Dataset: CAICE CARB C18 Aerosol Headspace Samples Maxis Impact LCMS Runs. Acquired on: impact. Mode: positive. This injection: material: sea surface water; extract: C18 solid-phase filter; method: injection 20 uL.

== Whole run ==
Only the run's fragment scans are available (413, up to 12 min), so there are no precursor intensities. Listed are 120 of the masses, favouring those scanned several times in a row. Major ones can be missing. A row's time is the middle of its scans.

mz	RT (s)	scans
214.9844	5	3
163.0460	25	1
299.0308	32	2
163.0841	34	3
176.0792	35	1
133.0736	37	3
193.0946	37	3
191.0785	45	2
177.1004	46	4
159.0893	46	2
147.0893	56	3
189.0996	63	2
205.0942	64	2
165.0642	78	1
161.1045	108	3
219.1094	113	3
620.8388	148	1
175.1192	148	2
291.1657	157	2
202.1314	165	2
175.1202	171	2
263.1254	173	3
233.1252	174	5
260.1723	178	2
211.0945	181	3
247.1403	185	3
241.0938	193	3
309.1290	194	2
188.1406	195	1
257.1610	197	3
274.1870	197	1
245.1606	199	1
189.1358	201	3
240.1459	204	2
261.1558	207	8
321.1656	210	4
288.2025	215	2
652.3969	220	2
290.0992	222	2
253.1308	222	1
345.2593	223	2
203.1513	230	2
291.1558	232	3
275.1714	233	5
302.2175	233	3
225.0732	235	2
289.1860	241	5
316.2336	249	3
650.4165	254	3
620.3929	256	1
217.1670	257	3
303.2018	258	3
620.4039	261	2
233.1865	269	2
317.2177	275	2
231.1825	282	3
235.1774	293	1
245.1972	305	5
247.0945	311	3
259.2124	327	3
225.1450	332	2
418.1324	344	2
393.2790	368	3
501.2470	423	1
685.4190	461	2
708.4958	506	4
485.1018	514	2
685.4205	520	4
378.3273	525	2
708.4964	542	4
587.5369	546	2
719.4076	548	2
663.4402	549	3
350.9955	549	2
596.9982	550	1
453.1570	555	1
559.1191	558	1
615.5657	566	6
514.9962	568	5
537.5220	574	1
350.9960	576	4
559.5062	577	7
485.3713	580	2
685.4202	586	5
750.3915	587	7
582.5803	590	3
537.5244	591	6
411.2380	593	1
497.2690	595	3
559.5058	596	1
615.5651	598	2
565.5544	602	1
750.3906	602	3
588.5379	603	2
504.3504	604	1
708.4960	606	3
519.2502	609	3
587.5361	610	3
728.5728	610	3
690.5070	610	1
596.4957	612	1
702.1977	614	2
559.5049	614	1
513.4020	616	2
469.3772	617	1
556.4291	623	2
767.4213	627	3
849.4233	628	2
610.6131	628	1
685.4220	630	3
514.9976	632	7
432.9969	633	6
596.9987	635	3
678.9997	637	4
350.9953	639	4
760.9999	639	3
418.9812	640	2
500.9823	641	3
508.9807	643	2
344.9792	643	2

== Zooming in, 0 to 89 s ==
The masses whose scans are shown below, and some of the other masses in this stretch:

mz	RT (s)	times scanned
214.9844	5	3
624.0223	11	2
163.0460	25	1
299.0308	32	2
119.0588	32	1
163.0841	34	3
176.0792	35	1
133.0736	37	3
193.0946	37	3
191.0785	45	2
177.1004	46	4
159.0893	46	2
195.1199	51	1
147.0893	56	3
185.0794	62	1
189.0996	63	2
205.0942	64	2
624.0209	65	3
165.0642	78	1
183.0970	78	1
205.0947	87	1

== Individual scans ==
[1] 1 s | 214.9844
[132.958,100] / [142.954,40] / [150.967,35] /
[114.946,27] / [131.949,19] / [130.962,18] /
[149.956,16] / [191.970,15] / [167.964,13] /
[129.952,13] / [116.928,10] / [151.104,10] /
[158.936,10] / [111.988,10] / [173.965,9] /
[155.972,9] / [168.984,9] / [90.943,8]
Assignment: Reads as inorganic or metal-containing ion. This scan alone may not settle the call. Estimated probability 0.78.

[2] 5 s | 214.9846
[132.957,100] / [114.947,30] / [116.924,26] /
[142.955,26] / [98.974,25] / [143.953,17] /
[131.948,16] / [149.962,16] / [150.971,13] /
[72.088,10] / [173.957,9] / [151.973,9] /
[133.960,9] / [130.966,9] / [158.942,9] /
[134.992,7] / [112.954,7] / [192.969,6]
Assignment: Reads as inorganic or metal-containing ion. Estimated probability 0.80.

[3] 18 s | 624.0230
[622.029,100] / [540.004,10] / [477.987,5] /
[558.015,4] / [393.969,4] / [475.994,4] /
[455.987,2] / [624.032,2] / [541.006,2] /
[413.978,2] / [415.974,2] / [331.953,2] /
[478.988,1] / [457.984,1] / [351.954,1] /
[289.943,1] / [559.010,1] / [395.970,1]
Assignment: Reads as inorganic or metal-containing ion. This scan alone may not settle the call. Estimated probability 0.75.

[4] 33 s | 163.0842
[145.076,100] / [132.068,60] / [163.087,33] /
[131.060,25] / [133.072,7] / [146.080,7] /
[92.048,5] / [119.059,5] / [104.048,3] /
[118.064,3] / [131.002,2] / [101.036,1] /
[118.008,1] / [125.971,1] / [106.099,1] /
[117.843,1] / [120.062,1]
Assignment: Neutral losses: CH4O to 131.060. [M+H]+ of C9H10N2O; best candidate, uncertain: 2-(1H-benzimidazol-2-yl)ethanol, OCCc1nc2ccccc2[nH]1. Estimated probability 0.66.
Ranked candidates for C9H10N2O [M+H]+: 2-(1H-benzimidazol-2-yl)ethanol, OCCc1nc2ccccc2[nH]1, p=0.66; 2-(1H-pyrrolo[3,2-b]pyridin-2-yl)ethanol, OCCc1cc2ncccc2[nH]1, p=0.03; none of these, p=0.31

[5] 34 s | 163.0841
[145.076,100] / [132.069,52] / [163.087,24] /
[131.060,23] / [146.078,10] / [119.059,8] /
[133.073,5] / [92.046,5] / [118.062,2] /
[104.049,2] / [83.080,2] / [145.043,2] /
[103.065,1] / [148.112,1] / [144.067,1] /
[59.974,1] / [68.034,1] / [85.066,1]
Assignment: Likely formula C9H10N2O ([M+H]+, ion C9H11N2O+). Estimated probability 0.90.

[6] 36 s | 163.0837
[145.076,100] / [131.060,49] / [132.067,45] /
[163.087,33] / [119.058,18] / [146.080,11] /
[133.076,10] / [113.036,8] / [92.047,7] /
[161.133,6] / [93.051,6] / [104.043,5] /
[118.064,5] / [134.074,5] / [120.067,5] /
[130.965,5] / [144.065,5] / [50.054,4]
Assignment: Likely formula C9H10N2O ([M+H]+, ion C9H11N2O+). Estimated probability 0.88.

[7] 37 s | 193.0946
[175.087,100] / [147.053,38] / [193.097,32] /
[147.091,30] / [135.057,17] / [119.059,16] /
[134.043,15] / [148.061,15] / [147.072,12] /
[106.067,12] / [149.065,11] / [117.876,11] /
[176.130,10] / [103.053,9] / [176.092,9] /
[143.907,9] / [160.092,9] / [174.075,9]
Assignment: Neutral losses: CH2O2 to 147.091, C2H6O to 147.053. Likely formula C10H12N2O2 ([M+H]+, ion C10H13N2O2+). This scan alone may not settle the call. Estimated probability 0.84.

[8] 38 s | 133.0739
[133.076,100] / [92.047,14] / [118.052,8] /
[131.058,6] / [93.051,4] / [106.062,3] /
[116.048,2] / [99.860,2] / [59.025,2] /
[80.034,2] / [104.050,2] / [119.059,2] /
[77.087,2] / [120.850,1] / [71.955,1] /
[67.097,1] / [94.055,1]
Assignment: Neutral losses: NH3 to 116.048, HCN to 106.062. Composition C8H9N2+; not identified further. This scan alone may not settle the call.

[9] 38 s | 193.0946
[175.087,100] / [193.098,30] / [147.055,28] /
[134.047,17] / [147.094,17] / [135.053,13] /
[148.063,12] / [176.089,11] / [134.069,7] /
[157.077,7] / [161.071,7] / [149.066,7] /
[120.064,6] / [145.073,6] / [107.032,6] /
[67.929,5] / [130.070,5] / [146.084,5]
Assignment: Tentative composition C10H13N2O2+. Estimated probability 0.67.

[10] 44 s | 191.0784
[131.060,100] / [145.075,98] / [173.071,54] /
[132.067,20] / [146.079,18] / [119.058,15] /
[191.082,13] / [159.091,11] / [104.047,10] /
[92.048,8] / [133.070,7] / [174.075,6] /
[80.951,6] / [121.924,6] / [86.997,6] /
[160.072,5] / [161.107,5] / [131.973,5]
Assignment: Neutral losses: CH2O2 to 145.075. Likely Procodazole, O=C(O)CCc1nc2ccccc2[nH]1 (C10H10N2O2, [M+H]+). This scan alone may not settle the call. Estimated probability 0.89.
Ranked candidates for C10H10N2O2 [M+H]+: Procodazole, O=C(O)CCc1nc2ccccc2[nH]1, p=0.89; none of these, p=0.11

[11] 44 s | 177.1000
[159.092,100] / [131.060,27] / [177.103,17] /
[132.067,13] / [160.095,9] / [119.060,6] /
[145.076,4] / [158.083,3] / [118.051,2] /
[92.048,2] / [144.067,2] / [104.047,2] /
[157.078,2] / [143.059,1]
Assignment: Likely formula C10H12N2O ([M+H]+, ion C10H13N2O+). Estimated probability 0.90.
Ranked candidates for C10H12N2O [M+H]+: 3-(1H-benzimidazol-2-yl)propan-1-ol, OCCCc1nc2ccccc2[nH]1, p=0.45; none of these, p=0.55

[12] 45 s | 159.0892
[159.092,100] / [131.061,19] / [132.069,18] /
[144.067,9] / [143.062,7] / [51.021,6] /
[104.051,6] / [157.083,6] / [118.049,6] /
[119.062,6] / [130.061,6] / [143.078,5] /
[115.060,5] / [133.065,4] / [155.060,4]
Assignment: Likely formula C10H10N2 ([M+H]+, ion C10H11N2+). This scan alone may not settle the call. Estimated probability 0.73.

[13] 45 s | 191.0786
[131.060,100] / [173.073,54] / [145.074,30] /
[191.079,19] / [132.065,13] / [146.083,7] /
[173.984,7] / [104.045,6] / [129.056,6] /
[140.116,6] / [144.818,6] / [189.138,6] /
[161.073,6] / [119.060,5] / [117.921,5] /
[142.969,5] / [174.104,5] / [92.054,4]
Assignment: Neutral losses: CH2O2 to 145.074. Procodazole, O=C(O)CCc1nc2ccccc2[nH]1; C10H10N2O2, [M+H]+. No standard was run. This scan alone may not settle the call. Estimated probability 0.92.
Ranked candidates for C10H10N2O2 [M+H]+: Procodazole, O=C(O)CCc1nc2ccccc2[nH]1, p=0.92; none of these, p=0.08

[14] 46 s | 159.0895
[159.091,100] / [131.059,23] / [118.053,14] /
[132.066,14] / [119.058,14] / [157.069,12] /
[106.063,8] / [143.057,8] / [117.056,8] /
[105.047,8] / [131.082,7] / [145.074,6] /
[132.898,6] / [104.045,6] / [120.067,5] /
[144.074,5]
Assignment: Neutral losses: C2H4 to 131.059. Tentative composition C10H11N2+. This scan alone may not settle the call.

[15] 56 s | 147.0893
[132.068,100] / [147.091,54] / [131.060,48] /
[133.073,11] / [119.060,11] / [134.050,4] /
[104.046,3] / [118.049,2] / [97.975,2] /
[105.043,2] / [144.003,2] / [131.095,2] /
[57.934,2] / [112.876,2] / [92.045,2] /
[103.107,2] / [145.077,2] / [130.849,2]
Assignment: Tentative composition C9H11N2+. This scan alone may not settle the call. Estimated probability 0.52.
Ranked candidates for C9H10N2 [M+H]+: 2-Ethylbenzimidazole, CCc1nc2ccccc2[nH]1, p=0.28; none of these, p=0.72

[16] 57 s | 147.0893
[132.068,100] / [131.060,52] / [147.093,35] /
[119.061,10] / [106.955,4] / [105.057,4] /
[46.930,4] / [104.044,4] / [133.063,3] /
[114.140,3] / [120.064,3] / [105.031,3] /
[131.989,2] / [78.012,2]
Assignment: Formula candidates: C9H11N2+, score 0.48.

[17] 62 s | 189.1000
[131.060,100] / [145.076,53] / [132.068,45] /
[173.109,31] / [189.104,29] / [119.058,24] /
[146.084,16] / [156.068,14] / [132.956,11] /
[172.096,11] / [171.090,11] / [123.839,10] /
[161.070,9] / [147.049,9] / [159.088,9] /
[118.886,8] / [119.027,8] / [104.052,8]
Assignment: Neutral losses: H2O to 171.090. [M+H]+ of C11H12N2O; best candidate, uncertain: 4-(1H-benzimidazol-2-yl)butan-2-one, CC(=O)CCc1nc2ccccc2[nH]1. Estimated probability 0.58.
Ranked candidates for C11H12N2O [M+H]+: 4-(1H-benzimidazol-2-yl)butan-2-one, CC(=O)CCc1nc2ccccc2[nH]1, p=0.58; 3-methyl-3,4-dihydro-1H-[1,4]oxazino[4,3-a]benzimidazole, CC1Cn2c(nc3ccccc32)CO1, p=0.03; none of these, p=0.39

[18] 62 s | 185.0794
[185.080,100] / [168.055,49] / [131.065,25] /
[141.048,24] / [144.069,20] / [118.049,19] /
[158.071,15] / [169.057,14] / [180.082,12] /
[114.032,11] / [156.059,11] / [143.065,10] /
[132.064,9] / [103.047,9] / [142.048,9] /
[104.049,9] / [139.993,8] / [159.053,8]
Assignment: Neutral losses: NH3 to 168.055. By mass alone: 118.049 C4H8NO3+.

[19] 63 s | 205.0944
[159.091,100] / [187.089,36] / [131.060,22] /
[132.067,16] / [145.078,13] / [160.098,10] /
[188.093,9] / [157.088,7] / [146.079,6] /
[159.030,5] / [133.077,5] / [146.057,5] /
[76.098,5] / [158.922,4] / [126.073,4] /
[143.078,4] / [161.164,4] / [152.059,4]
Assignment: Neutral losses: CH2O2 to 159.091. Likely formula C11H12N2O2 ([M+H]+, ion C11H13N2O2+). This scan alone may not settle the call. Estimated probability 0.85.
Ranked candidates for C11H12N2O2 [M+H]+: 4-(1H-benzimidazol-2-yl)butanoic acid, O=C(O)CCCc1nc2ccccc2[nH]1, p=0.49; 4-(1H-pyrrolo[3,2-c]pyridin-4-yl)butanoic acid, O=C(O)CCCc1nccc2[nH]ccc12, p=0.08; none of these, p=0.43

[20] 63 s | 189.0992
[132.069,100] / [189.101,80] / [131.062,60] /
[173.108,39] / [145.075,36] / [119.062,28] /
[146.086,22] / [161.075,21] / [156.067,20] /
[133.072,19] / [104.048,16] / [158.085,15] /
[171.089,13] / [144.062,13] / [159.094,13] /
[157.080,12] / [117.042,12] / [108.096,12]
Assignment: Neutral losses: H2O to 171.089. [M+H]+ of C11H12N2O; best candidate, uncertain: 4-(1H-benzimidazol-2-yl)butan-2-one, CC(=O)CCc1nc2ccccc2[nH]1. This scan alone may not settle the call. Estimated probability 0.56.
Ranked candidates for C11H12N2O [M+H]+: 4-(1H-benzimidazol-2-yl)butan-2-one, CC(=O)CCc1nc2ccccc2[nH]1, p=0.56; 3-methyl-3,4-dihydro-1H-[1,4]oxazino[4,3-a]benzimidazole, CC1Cn2c(nc3ccccc32)CO1, p=0.03; none of these, p=0.41

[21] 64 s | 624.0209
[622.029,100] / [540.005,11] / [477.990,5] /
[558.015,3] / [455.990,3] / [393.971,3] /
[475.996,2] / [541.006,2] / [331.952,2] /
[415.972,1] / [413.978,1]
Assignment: Reads as inorganic or metal-containing ion. This scan alone may not settle the call. Estimated probability 0.77.

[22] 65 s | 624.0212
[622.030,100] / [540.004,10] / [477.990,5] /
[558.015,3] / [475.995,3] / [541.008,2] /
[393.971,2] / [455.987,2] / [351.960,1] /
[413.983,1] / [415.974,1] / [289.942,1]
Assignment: Reads as inorganic or metal-containing ion. This scan alone may not settle the call. Estimated probability 0.74.

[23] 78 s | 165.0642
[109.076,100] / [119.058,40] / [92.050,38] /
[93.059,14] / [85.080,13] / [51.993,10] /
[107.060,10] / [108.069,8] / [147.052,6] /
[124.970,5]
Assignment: Likely formula C8H8N2O2 ([M+H]+, ion C8H9N2O2+). Estimated probability 0.93.
Ranked candidates for C8H8N2O2 [M+H]+: N-(2-formamidophenyl)formamide, O=CNc1ccccc1NC=O, p=0.30; Nc1ccccc1NC(=O)C=O (in silico), p=0.07; 3-hydroxy-3,4-dihydro-1H-quinoxalin-2-one, O=C1Nc2ccccc2NC1O, p=0.03; none of these, p=0.60

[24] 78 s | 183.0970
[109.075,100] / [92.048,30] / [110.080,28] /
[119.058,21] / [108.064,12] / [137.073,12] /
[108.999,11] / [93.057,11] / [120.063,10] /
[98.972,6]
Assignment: Neutral losses: C2H5NO2 to 108.064. By mass alone: 108.064 C3H10NO3+.

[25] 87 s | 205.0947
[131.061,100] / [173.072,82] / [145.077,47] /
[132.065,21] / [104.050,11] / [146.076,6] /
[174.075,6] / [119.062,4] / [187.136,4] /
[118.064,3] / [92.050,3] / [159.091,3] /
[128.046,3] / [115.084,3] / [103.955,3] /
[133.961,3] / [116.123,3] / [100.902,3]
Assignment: Likely formula C11H12N2O2 ([M+H]+, ion C11H13N2O2+). Estimated probability 0.97.

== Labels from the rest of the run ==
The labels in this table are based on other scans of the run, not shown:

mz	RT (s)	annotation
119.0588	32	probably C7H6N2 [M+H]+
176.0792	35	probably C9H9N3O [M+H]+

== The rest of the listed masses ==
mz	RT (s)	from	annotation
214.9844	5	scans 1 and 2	probably an inorganic or metal-containing ion
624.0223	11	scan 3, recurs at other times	probably an inorganic or metal-containing ion (perhaps background, or a peak's tail)
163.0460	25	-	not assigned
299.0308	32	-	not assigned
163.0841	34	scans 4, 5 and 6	tentatively 2-(1H-benzimidazol-2-yl)ethanol, C9H10N2O [M+H]+
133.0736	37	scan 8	probably C8H9N2+
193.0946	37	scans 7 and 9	probably C10H12N2O2 [M+H]+
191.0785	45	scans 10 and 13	likely Procodazole, C10H10N2O2 [M+H]+
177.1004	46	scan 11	probably C10H12N2O [M+H]+
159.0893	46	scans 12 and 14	probably C10H10N2 [M+H]+
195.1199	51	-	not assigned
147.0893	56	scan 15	tentatively C9H11N2+
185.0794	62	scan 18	not assigned
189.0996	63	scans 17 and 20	tentatively 4-(1H-benzimidazol-2-yl)butan-2-one, C11H12N2O [M+H]+
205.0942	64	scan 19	probably C11H12N2O2 [M+H]+
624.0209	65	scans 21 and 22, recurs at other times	probably an inorganic or metal-containing ion (perhaps background, or a peak's tail)
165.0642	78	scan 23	probably C8H8N2O2 [M+H]+
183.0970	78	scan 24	not assigned
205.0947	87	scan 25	probably C11H12N2O2 [M+H]+